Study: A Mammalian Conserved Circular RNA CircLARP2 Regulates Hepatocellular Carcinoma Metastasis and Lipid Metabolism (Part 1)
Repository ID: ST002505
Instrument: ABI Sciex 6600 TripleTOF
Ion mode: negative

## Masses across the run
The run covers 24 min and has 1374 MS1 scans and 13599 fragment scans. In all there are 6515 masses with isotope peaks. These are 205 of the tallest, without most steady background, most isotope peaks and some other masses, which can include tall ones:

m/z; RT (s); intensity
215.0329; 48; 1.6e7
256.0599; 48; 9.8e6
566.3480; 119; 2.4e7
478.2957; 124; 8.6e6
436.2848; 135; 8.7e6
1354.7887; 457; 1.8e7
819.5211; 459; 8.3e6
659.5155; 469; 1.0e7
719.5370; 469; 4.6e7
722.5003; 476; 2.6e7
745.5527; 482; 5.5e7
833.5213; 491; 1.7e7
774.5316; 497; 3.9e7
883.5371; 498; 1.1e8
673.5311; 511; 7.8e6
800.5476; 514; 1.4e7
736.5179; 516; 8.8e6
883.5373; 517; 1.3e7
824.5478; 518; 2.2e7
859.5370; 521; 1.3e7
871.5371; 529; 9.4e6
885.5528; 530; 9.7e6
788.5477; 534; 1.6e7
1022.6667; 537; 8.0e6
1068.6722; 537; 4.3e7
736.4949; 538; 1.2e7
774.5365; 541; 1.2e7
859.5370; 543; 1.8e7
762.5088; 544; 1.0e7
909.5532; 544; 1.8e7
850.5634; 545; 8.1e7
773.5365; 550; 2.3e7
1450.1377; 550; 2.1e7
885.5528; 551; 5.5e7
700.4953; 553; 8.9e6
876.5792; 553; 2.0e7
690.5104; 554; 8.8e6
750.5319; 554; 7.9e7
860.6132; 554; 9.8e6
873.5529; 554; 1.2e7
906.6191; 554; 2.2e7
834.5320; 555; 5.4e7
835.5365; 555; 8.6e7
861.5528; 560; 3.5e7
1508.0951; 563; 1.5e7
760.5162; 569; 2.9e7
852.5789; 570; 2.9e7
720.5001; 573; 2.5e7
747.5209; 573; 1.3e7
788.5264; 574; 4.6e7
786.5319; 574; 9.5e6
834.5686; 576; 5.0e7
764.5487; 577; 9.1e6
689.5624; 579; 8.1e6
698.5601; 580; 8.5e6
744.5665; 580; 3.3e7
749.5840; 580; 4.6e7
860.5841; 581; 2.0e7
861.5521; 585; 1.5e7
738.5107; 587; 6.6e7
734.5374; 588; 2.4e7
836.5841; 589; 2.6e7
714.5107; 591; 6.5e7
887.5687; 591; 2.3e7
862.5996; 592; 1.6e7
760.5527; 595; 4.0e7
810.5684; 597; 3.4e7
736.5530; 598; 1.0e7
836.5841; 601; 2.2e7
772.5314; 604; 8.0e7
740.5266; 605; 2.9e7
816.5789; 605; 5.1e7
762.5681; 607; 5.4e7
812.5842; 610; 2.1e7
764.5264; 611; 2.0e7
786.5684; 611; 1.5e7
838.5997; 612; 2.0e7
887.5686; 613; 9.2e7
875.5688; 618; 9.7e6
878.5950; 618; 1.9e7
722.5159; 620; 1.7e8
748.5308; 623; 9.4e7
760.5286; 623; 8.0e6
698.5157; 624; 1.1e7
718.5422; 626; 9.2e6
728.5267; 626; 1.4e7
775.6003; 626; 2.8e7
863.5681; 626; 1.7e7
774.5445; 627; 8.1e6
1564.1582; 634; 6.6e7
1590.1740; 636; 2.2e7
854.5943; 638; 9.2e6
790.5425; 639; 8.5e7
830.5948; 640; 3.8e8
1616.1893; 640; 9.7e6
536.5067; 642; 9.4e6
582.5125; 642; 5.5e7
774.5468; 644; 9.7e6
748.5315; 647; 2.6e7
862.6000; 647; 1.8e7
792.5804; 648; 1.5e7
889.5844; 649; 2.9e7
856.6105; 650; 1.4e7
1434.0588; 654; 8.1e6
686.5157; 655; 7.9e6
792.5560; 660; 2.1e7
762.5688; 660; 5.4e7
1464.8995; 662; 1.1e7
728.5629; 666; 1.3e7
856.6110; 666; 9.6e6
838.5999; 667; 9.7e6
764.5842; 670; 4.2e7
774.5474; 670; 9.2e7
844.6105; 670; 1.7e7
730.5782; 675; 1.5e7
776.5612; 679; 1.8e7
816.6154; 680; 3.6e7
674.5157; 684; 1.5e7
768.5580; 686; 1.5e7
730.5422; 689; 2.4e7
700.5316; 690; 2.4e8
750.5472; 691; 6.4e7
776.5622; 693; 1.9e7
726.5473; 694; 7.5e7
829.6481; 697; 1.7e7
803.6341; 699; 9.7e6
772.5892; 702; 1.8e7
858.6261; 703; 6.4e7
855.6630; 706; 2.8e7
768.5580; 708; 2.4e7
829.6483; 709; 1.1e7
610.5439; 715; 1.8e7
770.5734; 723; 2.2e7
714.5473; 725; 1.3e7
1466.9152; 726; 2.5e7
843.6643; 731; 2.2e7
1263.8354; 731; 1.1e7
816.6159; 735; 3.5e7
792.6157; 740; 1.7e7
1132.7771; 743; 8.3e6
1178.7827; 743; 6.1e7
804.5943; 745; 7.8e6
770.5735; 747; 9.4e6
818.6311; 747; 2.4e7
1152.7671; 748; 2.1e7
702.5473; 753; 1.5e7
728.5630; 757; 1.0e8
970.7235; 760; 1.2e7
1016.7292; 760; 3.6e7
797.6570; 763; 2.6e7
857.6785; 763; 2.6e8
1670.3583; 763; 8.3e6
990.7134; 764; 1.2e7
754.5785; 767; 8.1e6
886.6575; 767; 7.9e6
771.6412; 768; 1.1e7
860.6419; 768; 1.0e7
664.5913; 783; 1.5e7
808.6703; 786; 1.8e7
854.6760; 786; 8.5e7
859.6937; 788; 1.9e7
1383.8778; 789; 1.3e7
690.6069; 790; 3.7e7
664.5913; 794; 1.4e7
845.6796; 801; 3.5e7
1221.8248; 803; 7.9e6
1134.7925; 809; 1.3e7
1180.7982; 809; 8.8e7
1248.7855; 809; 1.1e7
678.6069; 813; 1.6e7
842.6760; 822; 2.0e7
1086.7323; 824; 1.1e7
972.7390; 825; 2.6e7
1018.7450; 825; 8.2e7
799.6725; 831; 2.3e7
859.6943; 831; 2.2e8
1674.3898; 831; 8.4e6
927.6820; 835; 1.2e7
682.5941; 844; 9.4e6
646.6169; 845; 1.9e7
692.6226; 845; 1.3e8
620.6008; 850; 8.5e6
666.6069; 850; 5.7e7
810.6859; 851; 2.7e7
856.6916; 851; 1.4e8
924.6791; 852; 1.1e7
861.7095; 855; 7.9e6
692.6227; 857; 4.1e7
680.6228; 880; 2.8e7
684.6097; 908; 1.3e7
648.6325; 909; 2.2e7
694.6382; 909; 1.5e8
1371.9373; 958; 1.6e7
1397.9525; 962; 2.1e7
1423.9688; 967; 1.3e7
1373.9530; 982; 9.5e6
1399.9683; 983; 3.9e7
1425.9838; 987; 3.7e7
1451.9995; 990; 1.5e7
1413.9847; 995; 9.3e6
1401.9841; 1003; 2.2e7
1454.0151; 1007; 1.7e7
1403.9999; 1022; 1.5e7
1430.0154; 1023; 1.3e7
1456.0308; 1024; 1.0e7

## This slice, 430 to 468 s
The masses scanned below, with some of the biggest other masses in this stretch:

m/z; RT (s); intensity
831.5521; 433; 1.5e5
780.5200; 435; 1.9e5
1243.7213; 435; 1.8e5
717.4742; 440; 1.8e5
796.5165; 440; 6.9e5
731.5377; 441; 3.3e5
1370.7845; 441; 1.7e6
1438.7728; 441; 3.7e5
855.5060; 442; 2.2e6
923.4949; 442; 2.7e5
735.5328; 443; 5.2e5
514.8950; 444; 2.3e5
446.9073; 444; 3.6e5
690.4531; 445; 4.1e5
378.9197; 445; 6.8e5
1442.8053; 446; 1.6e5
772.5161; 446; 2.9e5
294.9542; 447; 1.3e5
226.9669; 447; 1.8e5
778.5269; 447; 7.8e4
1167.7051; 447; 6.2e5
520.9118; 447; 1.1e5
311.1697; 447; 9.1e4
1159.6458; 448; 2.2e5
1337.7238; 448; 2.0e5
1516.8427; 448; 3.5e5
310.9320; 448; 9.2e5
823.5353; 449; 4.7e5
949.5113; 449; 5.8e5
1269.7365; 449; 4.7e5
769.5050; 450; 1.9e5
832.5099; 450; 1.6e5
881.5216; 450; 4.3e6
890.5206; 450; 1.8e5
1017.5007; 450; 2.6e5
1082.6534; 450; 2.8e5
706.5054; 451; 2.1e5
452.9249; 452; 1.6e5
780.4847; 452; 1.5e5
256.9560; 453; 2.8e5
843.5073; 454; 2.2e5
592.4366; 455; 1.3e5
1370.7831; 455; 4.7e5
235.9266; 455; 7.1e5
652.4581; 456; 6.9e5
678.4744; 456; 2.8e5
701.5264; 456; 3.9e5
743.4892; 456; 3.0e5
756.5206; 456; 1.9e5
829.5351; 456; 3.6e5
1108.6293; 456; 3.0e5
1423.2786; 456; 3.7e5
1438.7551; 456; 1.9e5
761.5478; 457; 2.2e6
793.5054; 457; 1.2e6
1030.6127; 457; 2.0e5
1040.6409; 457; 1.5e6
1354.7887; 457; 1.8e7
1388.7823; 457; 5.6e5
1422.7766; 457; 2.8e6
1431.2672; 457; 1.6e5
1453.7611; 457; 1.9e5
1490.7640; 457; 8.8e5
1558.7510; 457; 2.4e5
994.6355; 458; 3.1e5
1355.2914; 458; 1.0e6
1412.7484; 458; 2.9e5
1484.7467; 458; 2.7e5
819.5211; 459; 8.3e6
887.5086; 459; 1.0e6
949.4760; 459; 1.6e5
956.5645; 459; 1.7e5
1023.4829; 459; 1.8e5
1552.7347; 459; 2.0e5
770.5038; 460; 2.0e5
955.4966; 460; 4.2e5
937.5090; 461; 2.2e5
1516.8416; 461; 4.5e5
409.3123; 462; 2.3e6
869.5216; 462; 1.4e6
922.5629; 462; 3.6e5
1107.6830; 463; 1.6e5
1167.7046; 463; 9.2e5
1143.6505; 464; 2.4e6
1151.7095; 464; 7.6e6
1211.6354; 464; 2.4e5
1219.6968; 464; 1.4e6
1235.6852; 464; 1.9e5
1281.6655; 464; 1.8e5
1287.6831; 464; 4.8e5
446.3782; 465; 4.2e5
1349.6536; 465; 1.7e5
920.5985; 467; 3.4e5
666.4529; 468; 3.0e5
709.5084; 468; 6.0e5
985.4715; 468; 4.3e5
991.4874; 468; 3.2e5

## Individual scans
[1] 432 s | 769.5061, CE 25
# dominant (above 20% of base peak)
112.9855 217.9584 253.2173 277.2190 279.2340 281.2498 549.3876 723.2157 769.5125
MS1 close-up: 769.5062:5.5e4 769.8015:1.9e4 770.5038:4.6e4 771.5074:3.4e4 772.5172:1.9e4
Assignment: C42H74O10P-; most likely C42H75O10P as [M-H]-. No structure assigned. Estimated probability 0.95. Likely class: Glycerophospholipids.
Fragment ions:
- m/z 253.2173 C16H29O2-
- m/z 277.2190 C18H29O2-
- m/z 279.2340 C18H31O2-
- m/z 281.2498 C18H33O2-
- m/z 769.5125 C42H74O10P- (precursor)

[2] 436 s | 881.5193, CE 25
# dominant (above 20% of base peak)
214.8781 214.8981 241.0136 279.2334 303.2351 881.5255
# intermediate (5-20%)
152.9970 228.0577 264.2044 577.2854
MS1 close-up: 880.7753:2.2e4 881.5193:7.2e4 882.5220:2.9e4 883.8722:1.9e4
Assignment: Fragments are those of a phosphatidylinositol. Mass fits PI 18:2_20:4, C47H79O13P, as [M-H]-.
Fragment ions:
- m/z 152.9970 C3H6O5P-
- m/z 279.2334 C18H31O2-
- m/z 881.5255 C47H78O13P- (precursor)

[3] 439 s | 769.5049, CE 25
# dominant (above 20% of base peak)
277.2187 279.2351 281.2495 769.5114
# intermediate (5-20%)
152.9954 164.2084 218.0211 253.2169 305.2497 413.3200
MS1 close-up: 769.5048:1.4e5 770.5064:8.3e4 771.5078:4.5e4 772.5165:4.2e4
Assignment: Lipid: PG 36:4 (C42H75O10P, [M-H]-).
Fragment ions:
- m/z 152.9954 C3H6O5P-
- m/z 277.2187 C18H29O2-
- m/z 281.2495 C18H33O2-
- m/z 305.2497 C20H33O2-
- m/z 413.3200 C24H46O3P-
- m/z 769.5114 C42H74O10P- (precursor)

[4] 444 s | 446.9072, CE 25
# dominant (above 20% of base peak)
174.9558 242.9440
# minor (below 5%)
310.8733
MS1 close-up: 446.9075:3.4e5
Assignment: Likely inorganic or metal-containing ion. Estimated probability 0.80.

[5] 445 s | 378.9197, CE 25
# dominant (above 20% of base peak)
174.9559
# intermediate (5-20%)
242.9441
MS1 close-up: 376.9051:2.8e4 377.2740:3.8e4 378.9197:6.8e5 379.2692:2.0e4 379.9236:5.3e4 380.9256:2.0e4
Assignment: Likely inorganic or metal-containing ion. Estimated probability 0.80.

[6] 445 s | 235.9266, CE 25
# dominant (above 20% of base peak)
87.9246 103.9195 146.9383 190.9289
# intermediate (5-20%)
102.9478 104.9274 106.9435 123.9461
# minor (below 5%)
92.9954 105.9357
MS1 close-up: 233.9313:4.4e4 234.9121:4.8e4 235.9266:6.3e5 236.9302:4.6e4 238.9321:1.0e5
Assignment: Likely inorganic or metal-containing ion. Estimated probability 0.80.

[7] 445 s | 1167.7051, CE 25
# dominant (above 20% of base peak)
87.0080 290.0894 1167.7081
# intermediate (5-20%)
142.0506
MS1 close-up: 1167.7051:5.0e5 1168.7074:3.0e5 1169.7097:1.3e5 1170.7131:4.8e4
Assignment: Best ion formula, uncertain: C57H103N2O22-. Estimated probability 0.70.
Fragment ions:
- m/z 142.0506 C6H8NO3-
- m/z 290.0894 C11H16NO8-
- m/z 1167.7081 C57H103N2O22- (precursor)

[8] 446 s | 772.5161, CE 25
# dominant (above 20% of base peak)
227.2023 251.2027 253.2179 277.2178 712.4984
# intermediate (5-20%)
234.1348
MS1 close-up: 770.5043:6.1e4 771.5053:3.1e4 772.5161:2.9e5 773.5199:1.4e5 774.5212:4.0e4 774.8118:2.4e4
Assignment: Fragments are those of a phosphatidylcholine. Mass fits PC 32:3, C40H74NO8P, as [M+HCOO]-.
Fragment ions:
- m/z 227.2023 C14H27O2-
- m/z 234.1348 C10H20NO5-
- m/z 251.2027 C16H27O2-
- m/z 253.2179 C16H29O2-
- m/z 277.2178 C18H29O2-

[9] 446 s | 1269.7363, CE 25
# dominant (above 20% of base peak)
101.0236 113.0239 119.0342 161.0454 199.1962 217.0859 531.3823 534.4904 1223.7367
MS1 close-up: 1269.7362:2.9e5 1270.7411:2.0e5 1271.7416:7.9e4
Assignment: Best ion formula, uncertain: C61H109N2O25-.

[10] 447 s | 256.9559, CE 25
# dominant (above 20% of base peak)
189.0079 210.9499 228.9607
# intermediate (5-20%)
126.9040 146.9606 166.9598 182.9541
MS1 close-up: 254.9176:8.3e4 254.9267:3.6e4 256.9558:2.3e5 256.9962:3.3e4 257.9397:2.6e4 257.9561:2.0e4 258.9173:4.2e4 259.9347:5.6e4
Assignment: Likely inorganic or metal-containing ion. Estimated probability 0.80.

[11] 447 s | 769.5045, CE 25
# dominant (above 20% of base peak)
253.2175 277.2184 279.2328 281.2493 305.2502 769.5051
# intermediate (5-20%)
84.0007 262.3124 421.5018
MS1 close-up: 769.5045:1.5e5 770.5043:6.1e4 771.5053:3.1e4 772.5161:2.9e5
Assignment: Ion formula C42H74O10P-; adduct and structure open. Estimated probability 1.00. Likely class: Glycerophospholipids.
Fragment ions:
- m/z 253.2175 C16H29O2-
- m/z 277.2184 C18H29O2-
- m/z 281.2493 C18H33O2-
- m/z 305.2502 C20H33O2-
- m/z 769.5051 C42H74O10P- (precursor)

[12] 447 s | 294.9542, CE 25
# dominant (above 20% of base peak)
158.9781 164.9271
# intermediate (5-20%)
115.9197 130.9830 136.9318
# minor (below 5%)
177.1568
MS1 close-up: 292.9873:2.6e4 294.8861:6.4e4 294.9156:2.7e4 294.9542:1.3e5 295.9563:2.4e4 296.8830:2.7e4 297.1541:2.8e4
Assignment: Likely inorganic or metal-containing ion. Estimated probability 0.80.

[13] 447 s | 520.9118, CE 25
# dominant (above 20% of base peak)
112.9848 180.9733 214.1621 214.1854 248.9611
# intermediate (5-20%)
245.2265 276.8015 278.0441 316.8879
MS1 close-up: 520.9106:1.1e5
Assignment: Likely inorganic or metal-containing ion. Estimated probability 0.80.

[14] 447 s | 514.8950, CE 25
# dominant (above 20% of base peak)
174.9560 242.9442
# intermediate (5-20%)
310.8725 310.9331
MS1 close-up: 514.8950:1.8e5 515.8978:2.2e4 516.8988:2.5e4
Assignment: Likely inorganic or metal-containing ion. Estimated probability 0.80.

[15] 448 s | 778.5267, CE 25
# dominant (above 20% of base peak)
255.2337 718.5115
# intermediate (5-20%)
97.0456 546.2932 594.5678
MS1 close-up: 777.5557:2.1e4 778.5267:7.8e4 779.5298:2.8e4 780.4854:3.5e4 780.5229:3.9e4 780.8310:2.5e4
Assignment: Best ion formula, uncertain: C40H77NO11P-. Estimated probability 0.81.
Fragment ions:
- m/z 255.2337 C16H31O2-

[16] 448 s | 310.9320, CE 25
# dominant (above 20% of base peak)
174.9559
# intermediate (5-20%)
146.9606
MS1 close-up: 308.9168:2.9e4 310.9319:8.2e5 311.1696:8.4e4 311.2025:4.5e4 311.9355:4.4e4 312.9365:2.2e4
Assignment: Likely inorganic or metal-containing ion. Estimated probability 0.80.

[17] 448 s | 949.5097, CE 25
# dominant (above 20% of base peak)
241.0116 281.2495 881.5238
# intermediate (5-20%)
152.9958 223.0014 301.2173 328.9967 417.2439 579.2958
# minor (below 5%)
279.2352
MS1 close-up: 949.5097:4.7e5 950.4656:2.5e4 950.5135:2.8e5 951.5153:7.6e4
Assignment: This mass peaks at the same time as that of scan 2, and the two masses fit one molecule, C47H79O13P, as [M-H]- there and [M-H+HCOONa]- here. Probably PI 38:6, C47H79O13P, as [M-H+HCOONa]-. This ion alone may not settle the call. Estimated probability 0.73.
Fragment ions:
- m/z 281.2495 C18H33O2-
- m/z 301.2173 C20H29O2-
- m/z 417.2439 C28H33O3-
- m/z 881.5238 C47H78O13P- loss of CHNaO2

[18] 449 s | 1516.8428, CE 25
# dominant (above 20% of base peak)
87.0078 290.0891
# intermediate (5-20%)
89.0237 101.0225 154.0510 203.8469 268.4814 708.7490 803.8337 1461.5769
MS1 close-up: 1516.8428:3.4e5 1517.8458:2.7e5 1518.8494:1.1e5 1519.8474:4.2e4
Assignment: C71H126N3O31-; most likely C71H127N3O31 as [M-H]-. No structure assigned. Estimated probability 0.71.
Fragment ions:
- m/z 154.0510 C7H8NO3-
- m/z 290.0891 C11H16NO8-
Structure candidates, most likely first:
- GM1 d18:1/16:0, CCCCCCCCCCCCCC=CC(O)C(COC1OC(CO)C(OC2OC(CO)C(OC3OC(CO)C(O)C(OC4OC(CO)C(O)C(O)C4O)C3NC(C)=O)C(OC3(C(=O)O)CC(O)C(NC(C)=O)C(C(O)C(O)CO)O3)C2O)C(O)C1O)NC(=O)CCCCCCCCCCCCCCC as [M-H]-, p=0.29
- GD3 d18:1/18:0, CCCCCCCCCCCCCC=CC(O)C(COC1OC(CO)C(OC2OC(CO)C(O)C(OC3(C(=O)O)CC(O)C(NC(C)=O)C(C(O)C(CO)OC4(C(=O)O)CC(O)C(NC(C)=O)C(C(O)C(O)CO)O4)O3)C2O)C(O)C1O)NC(=O)CCCCCCCCCCCCCCCCC as [M+HCOO]-, p=0.06
- GM1 d20:0/14:1, CCCCC=CCCCCCCCC(=O)NC(COC1OC(CO)C(OC2OC(CO)C(OC3OC(CO)C(O)C(OC4OC(CO)C(O)C(O)C4O)C3NC(C)=O)C(OC3(C(=O)O)CC(O)C(NC(C)=O)C(C(O)C(O)CO)O3)C2O)C(O)C1O)C(O)CCCCCCCCCCCCCCCCC as [M-H]-, p=0.04
- GM1 d20:1/14:0, CCCCCCCCCCCCCCCC=CC(O)C(COC1OC(CO)C(OC2OC(CO)C(OC3OC(CO)C(O)C(OC4OC(CO)C(O)C(O)C4O)C3NC(C)=O)C(OC3(C(=O)O)CC(O)C(NC(C)=O)C(C(O)C(O)CO)O3)C2O)C(O)C1O)NC(=O)CCCCCCCCCCCCC as [M-H]-, p=0.04
- CCCCCCCCCCCCCC=CC(O)C(COC1OC(CO)C(OC2OC(CO)C(O)C(OC3OC(CO)C(O)C(OC4OC(COC5(C(=O)O)CC(O)C(NC(C)=O)C(C(O)C(O)CO)O5)C(O)C(O)C4O)C3NC(C)=O)C2O)C(O)C1O)NC(=O)CCCCCCCCCCCCCCC as [M-H]-, p=0.03
- something else, p=0.54

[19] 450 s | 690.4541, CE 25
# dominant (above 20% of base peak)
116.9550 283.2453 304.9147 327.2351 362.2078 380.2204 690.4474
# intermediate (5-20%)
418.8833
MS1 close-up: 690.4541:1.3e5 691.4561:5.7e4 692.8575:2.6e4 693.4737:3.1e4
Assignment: Best ion formula, uncertain: C39H65NO7P-. Estimated probability 0.88. Likely class: Glycerophospholipids.

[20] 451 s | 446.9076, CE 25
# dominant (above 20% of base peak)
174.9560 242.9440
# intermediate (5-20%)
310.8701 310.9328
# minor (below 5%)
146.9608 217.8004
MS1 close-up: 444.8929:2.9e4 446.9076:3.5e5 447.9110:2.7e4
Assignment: Likely inorganic or metal-containing ion. Estimated probability 0.80.

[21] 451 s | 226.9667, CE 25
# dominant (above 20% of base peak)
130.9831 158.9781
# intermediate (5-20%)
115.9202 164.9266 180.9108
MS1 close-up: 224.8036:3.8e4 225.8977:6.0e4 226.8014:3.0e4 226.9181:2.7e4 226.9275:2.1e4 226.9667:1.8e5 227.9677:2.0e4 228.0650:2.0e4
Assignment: Likely inorganic or metal-containing ion. Estimated probability 0.80.

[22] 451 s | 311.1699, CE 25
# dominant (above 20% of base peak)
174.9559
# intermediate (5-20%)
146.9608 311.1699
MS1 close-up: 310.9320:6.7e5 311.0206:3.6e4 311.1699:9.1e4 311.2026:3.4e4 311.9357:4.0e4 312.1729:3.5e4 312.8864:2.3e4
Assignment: Best ion formula, uncertain: C17H27O3S-. The call may need more than this one scan. Much of the strong signal is not assigned to this ion. The spectrum may be mixed.

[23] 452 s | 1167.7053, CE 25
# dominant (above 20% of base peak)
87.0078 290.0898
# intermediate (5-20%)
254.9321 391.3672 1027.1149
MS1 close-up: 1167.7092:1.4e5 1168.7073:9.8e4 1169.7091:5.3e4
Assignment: [M-H]- of C57H104N2O22; a weak lead is CCCCCCCCCCCCCC=CC(O)C(COC1OC(CO)C(OC2OC(CO)C(O)C(OC3(C(=O)O)CC(O)C(NC(=O)CO)C(C(O)C(O)CO)O3)C2O)C(O)C1O)NC(=O)CCCCCCCCCCCCCCC or something close to it. A better scan would help confirm this. Estimated probability 0.51.
Fragment ions:
- m/z 290.0898 C11H16NO8-
Structure candidates for C57H104N2O22 [M-H]-, most likely first:
- CCCCCCCCCCCCCC=CC(O)C(COC1OC(CO)C(OC2OC(CO)C(O)C(OC3(C(=O)O)CC(O)C(NC(=O)CO)C(C(O)C(O)CO)O3)C2O)C(O)C1O)NC(=O)CCCCCCCCCCCCCCC, p=0.35
- something else, p=0.65

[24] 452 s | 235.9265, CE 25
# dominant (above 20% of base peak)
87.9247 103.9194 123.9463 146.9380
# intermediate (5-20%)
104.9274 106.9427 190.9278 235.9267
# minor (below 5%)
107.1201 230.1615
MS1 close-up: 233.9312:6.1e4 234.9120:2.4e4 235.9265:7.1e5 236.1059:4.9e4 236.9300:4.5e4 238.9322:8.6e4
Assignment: Likely inorganic or metal-containing ion. Estimated probability 0.80.

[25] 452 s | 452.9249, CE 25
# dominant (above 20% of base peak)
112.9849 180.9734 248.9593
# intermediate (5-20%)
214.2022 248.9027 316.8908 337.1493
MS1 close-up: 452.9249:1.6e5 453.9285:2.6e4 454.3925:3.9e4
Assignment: Likely inorganic or metal-containing ion. Estimated probability 0.80.

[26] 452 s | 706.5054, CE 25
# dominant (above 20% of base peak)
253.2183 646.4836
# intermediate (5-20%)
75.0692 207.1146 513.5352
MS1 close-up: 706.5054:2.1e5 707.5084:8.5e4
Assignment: Ion formula C37H73NO9P-; adduct and structure open. Estimated probability 0.96. Likely class: Glycerophospholipids.
Fragment ions:
- m/z 253.2183 C16H29O2-
- m/z 646.4836 C35H69NO7P- loss of C2H4O2

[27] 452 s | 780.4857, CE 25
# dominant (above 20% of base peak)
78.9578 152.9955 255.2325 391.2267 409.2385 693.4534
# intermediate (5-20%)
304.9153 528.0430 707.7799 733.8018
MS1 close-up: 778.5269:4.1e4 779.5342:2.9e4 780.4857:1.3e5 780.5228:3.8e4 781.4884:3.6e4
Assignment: Ion formula C42H71NO10P-; adduct and structure open.

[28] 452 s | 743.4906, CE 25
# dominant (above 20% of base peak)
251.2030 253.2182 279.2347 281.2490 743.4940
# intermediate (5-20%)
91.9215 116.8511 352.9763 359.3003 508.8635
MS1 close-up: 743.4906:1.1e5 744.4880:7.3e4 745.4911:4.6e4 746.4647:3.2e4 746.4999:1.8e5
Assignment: Formula: undetermined. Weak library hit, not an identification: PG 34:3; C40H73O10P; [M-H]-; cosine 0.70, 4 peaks.

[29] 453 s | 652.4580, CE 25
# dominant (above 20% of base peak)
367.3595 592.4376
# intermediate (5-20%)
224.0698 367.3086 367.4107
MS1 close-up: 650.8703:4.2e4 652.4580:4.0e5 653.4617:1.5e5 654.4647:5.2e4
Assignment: Lipid: LPC 24:0 (C32H66NO7P, [M+HCOO]-).
Fragment ions:
- m/z 224.0698 C7H15NO5P-
- m/z 367.3595 C24H47O2-
- m/z 592.4376 C31H63NO7P- loss of C2H4O2

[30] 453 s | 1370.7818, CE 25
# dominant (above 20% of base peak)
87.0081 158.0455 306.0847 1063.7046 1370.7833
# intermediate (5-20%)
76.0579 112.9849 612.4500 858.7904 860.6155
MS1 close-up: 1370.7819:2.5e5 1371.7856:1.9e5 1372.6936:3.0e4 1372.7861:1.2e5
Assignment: [M-H]- of C65H117N3O27; a weak lead is CCCCCCCCCCCCCC=CC(O)C(COC1OC(CO)C(OC2OC(CO)C(OC3OC(CO)C(O)C(O)C3NC(C)=O)C(OC3(C(=O)O)CC(O)C(NC(=O)CO)C(C(O)C(O)CO)O3)C2O)C(O)C1O)NC(=O)CCCCCCCCCCCCCCC or something close to it. Estimated probability 0.52.
Fragment ions:
- m/z 158.0455 C6H8NO4-
- m/z 306.0847 C11H16NO9-
- m/z 858.7904 C50H104N3O7-
- m/z 1063.7046 C52H103O21-
- m/z 1370.7833 C65H116N3O27- (precursor)
Structure candidates for C65H117N3O27 [M-H]-, most likely first:
- CCCCCCCCCCCCCC=CC(O)C(COC1OC(CO)C(OC2OC(CO)C(OC3OC(CO)C(O)C(O)C3NC(C)=O)C(OC3(C(=O)O)CC(O)C(NC(=O)CO)C(C(O)C(O)CO)O3)C2O)C(O)C1O)NC(=O)CCCCCCCCCCCCCCC, p=0.43
- something else, p=0.57

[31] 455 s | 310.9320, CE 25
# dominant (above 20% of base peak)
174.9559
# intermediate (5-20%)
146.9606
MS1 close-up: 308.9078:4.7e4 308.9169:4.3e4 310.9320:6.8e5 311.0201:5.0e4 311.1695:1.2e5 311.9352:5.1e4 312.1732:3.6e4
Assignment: Likely inorganic or metal-containing ion. Estimated probability 0.80.

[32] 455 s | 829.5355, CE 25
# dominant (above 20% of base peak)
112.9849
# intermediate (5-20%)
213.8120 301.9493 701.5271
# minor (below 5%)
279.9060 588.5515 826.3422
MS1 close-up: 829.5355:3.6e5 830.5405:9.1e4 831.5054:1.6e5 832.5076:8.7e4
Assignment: Best ion formula, uncertain: C41H79N2NaO11P-. This ion alone may not settle the call.

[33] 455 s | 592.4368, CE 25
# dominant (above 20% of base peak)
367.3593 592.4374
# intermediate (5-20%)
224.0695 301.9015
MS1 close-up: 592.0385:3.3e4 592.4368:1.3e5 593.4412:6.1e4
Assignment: Comes out with scan 29, which has this ion among its fragments, so it may be a piece formed before the scan. Without that clue: Best ion formula, uncertain: C31H63NO7P-. Estimated probability 0.77.
Fragment ions:
- m/z 224.0695 C7H15NO5P-
- m/z 367.3593 C24H47O2-
- m/z 592.4374 C31H63NO7P- (precursor)

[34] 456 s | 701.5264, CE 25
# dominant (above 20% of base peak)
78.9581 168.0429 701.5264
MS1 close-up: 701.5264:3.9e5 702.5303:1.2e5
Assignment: Best ion formula, uncertain: C38H74N2O7P-. This ion alone may not settle the call. Estimated probability 0.80.
Fragment ions:
- m/z 168.0429 C4H11NO4P-
- m/z 701.5264 C38H74N2O7P- (precursor)

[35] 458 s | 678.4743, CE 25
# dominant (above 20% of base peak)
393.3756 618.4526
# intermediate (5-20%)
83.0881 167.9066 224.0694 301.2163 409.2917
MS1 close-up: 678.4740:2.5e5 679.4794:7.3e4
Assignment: A weak lead: LPC 26:1, C34H68NO7P, [M+HCOO]-. Estimated probability 0.61.
Fragment ions:
- m/z 224.0694 C7H15NO5P-
- m/z 393.3756 C26H49O2-
- m/z 618.4526 C33H65NO7P- loss of C2H4O2

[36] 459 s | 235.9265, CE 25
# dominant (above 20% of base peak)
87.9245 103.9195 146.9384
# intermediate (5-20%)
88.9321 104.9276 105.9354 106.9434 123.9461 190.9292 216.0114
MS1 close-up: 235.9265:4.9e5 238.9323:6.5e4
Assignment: Likely inorganic or metal-containing ion. Estimated probability 0.80.

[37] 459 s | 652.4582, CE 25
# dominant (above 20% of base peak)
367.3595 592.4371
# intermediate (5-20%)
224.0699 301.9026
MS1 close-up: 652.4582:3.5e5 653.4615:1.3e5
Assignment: A weak lead: LPC 24:0, C32H66NO7P, [M+HCOO]-. Estimated probability 0.60.
Fragment ions:
- m/z 224.0699 C7H15NO5P-
- m/z 367.3595 C24H47O2-
- m/z 592.4371 C31H63NO7P- loss of C2H4O2

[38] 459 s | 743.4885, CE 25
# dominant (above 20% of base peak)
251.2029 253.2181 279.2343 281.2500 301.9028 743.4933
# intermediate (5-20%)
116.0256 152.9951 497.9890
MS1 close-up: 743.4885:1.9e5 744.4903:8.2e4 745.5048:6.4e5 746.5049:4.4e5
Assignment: Fragments are those of a phosphatidylglycerol (or its isomer BMP). Mass fits PG 34:3, C40H73O10P, as [M-H]-.
Fragment ions:
- m/z 251.2029 C16H27O2-
- m/z 253.2181 C16H29O2-
- m/z 279.2343 C18H31O2-
- m/z 281.2500 C18H33O2-
- m/z 743.4933 C40H72O10P- (precursor)

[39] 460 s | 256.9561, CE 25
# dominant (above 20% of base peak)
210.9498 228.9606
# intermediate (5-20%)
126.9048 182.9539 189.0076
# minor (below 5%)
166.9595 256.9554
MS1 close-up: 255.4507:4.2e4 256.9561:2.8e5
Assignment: Likely inorganic or metal-containing ion. Estimated probability 0.80.

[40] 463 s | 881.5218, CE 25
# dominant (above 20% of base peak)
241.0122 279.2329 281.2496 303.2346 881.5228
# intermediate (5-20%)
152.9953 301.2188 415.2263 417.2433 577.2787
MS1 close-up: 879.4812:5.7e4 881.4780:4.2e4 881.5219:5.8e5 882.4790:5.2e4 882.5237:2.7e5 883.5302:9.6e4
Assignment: Lipid: PI 38:6 (C47H79O13P, [M-H]-).
Fragment ions:
- m/z 241.0122 C6H10O8P-
- m/z 279.2329 C18H31O2-
- m/z 281.2496 C18H33O2-
- m/z 301.2188 C20H29O2-
- m/z 303.2346 C20H31O2-
- m/z 415.2263 C21H36O6P-
- m/z 417.2433 C21H38O6P-
- m/z 577.2787 C27H46O11P-
- m/z 881.5228 C47H78O13P- (precursor)

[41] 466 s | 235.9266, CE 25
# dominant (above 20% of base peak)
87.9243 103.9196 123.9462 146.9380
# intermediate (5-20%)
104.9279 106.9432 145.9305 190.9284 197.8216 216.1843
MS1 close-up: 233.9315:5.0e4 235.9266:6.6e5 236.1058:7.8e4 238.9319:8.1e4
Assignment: Likely inorganic or metal-containing ion. Estimated probability 0.80.

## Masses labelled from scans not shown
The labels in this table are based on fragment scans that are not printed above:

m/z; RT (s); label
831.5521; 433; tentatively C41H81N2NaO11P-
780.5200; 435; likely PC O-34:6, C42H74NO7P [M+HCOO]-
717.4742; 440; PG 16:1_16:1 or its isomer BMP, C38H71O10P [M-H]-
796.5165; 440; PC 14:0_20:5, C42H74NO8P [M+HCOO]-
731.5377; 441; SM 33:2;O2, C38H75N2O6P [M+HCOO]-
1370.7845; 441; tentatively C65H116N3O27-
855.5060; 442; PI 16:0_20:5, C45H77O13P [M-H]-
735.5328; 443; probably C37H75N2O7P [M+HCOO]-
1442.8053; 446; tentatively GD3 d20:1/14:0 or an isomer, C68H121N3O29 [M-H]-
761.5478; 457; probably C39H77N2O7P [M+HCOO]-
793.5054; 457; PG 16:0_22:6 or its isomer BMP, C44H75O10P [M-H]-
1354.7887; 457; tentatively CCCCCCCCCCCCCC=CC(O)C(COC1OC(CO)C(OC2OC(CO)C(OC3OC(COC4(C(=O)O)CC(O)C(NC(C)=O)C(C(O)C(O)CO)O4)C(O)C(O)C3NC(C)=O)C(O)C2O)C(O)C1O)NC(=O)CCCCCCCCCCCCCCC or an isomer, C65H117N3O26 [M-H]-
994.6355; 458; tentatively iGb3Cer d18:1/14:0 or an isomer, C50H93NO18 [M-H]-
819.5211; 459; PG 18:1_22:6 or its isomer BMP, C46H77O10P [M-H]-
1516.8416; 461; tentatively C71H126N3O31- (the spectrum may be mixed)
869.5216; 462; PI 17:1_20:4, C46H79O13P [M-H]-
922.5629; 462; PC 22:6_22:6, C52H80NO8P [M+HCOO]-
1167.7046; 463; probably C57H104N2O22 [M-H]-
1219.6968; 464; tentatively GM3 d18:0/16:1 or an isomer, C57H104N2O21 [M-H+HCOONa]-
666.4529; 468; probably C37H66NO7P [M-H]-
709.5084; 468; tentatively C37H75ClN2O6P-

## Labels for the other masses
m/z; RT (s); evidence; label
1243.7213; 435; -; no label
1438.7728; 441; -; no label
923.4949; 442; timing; probably [M-H+HCOONa]- of the molecule that gives 855.5060 (PI 16:0_20:5)
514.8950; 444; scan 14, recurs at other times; probably an inorganic or metal-containing ion (perhaps background, or a peak's tail)
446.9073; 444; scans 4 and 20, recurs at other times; probably an inorganic or metal-containing ion (perhaps background, or a peak's tail)
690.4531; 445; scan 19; tentatively C39H65NO7P-
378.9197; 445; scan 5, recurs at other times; probably an inorganic or metal-containing ion (perhaps background, or a peak's tail)
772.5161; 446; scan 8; PC 32:3, C40H74NO8P [M+HCOO]-
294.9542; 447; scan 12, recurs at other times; probably an inorganic or metal-containing ion (perhaps background, or a peak's tail)
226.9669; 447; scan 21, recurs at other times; probably an inorganic or metal-containing ion (perhaps background, or a peak's tail)
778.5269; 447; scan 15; tentatively C40H77NO11P-
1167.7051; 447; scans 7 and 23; tentatively CCCCCCCCCCCCCC=CC(O)C(COC1OC(CO)C(OC2OC(CO)C(O)C(OC3(C(=O)O)CC(O)C(NC(=O)CO)C(C(O)C(O)CO)O3)C2O)C(O)C1O)NC(=O)CCCCCCCCCCCCCCC or an isomer, C57H104N2O22 [M-H]-
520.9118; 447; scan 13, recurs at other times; probably an inorganic or metal-containing ion (perhaps background, or a peak's tail)
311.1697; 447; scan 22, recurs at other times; tentatively C17H27O3S- (the spectrum may be mixed) (perhaps background, or a peak's tail)
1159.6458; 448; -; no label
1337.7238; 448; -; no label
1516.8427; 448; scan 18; probably C71H127N3O31 [M-H]-
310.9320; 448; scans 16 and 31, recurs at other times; probably an inorganic or metal-containing ion (perhaps background, or a peak's tail)
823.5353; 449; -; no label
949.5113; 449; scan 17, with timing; probably [M-H+HCOONa]- of the molecule that gives 881.5216 (PI 18:2_20:4)
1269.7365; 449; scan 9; tentatively C61H109N2O25-
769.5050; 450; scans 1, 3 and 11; PG 36:4 or its isomer BMP, C42H75O10P [M-H]-
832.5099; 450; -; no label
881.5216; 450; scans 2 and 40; PI 18:2_20:4, C47H79O13P [M-H]-
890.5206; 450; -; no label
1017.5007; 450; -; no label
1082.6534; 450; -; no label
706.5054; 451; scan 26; C37H73NO9P-
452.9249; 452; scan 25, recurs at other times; probably an inorganic or metal-containing ion (perhaps background, or a peak's tail)
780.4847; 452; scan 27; probably C42H71NO10P-
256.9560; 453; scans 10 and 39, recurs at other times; probably an inorganic or metal-containing ion (perhaps background, or a peak's tail)
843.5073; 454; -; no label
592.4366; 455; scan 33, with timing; C31H63NO7P-, probably an in-source fragment of the molecule that gives 652.4581 (LPC 24:0)
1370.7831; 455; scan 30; tentatively CCCCCCCCCCCCCC=CC(O)C(COC1OC(CO)C(OC2OC(CO)C(OC3OC(CO)C(O)C(O)C3NC(C)=O)C(OC3(C(=O)O)CC(O)C(NC(=O)CO)C(C(O)C(O)CO)O3)C2O)C(O)C1O)NC(=O)CCCCCCCCCCCCCCC or an isomer, C65H117N3O27 [M-H]-
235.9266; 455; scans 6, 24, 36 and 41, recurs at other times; probably an inorganic or metal-containing ion (perhaps background, or a peak's tail)
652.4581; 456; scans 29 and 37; LPC 24:0, C32H66NO7P [M+HCOO]-
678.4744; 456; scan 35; tentatively LPC 26:1, C34H68NO7P [M+HCOO]-
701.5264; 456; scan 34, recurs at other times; tentatively C38H74N2O7P- (perhaps background, or a peak's tail)
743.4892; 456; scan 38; PG 34:3 or its isomer BMP, C40H73O10P [M-H]-
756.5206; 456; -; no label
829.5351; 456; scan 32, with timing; probably [M+HCOO+HCOONa]- of the molecule that gives 761.5478 (C39H77N2O7P)
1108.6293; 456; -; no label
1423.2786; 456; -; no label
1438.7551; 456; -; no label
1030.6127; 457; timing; probably [M+Cl]- of the molecule that gives 994.6355 (tentatively iGb3Cer d18:1/14:0 or an isomer)
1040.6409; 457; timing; probably [M+HCOO]- of the molecule that gives 994.6355 (tentatively iGb3Cer d18:1/14:0 or an isomer)
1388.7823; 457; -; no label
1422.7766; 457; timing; probably [M-H+HCOONa]- of the molecule that gives 1354.7887 (C65H117N3O26)
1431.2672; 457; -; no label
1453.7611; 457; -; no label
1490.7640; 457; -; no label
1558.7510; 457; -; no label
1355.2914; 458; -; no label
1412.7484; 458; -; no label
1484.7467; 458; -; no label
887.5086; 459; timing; probably [M-H+HCOONa]- of the molecule that gives 819.5211 (PG 18:1_22:6 or its isomer BMP)
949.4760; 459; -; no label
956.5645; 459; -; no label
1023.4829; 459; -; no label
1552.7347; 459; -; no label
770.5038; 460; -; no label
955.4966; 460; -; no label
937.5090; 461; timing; probably [M-H+HCOONa]- of the molecule that gives 869.5216 (PI 17:1_20:4)
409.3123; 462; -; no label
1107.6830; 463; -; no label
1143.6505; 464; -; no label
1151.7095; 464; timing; probably [M-H]- of the molecule that gives 1219.6968 (tentatively GM3 d18:0/16:1 or an isomer)
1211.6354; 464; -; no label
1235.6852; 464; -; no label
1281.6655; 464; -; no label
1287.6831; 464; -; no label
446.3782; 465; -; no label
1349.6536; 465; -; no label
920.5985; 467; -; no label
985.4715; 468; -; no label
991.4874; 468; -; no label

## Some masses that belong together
- At 442 s, 2 masses probably come from one molecule, PI 16:0_20:5 (C45H77O13P): 855.5060 [M-H]- and 923.4949 [M-H+HCOONa]-.
- At 450 s, 2 masses probably come from one molecule, PI 18:2_20:4 (C47H79O13P): 881.5216 [M-H]- and 949.5113 [M-H+HCOONa]-.
- At 456 s, 2 masses probably come from one molecule, LPC 24:0 (C32H66NO7P): 652.4581 [M+HCOO]- and 592.4366 fragment.
- At 457 s, 2 masses probably come from one molecule, tentatively CCCCCCCCCCCCCC=CC(O)C(COC1OC(CO)C(OC2OC(CO)C(OC3OC(COC4(C(=O)O)CC(O)C(NC(C)=O)C(C(O)C(O)CO)O4)C(O)C(O)C3NC(C)=O)C(O)C2O)C(O)C1O)NC(=O)CCCCCCCCCCCCCCC or an isomer (C65H117N3O26): 1354.7887 [M-H]- and 1422.7766 [M-H+HCOONa]-.
- At 457 s, 2 masses probably come from one molecule, C39H77N2O7P: 761.5478 [M+HCOO]- and 829.5351 [M+HCOO+HCOONa]-.
- At 458 s, 3 masses probably come from one molecule, tentatively iGb3Cer d18:1/14:0 or an isomer (C50H93NO18): 994.6355 [M-H]-, 1040.6409 [M+HCOO]- and 1030.6127 [M+Cl]-.
- At 459 s, 2 masses probably come from one molecule, PG 18:1_22:6 or its isomer BMP (C46H77O10P): 819.5211 [M-H]- and 887.5086 [M-H+HCOONa]-.
- At 462 s, 2 masses probably come from one molecule, PI 17:1_20:4 (C46H79O13P): 869.5216 [M-H]- and 937.5090 [M-H+HCOONa]-.
- At 464 s, 2 masses probably come from one molecule, tentatively GM3 d18:0/16:1 or an isomer (C57H104N2O21): 1219.6968 [M-H+HCOONa]- and 1151.7095 [M-H]-.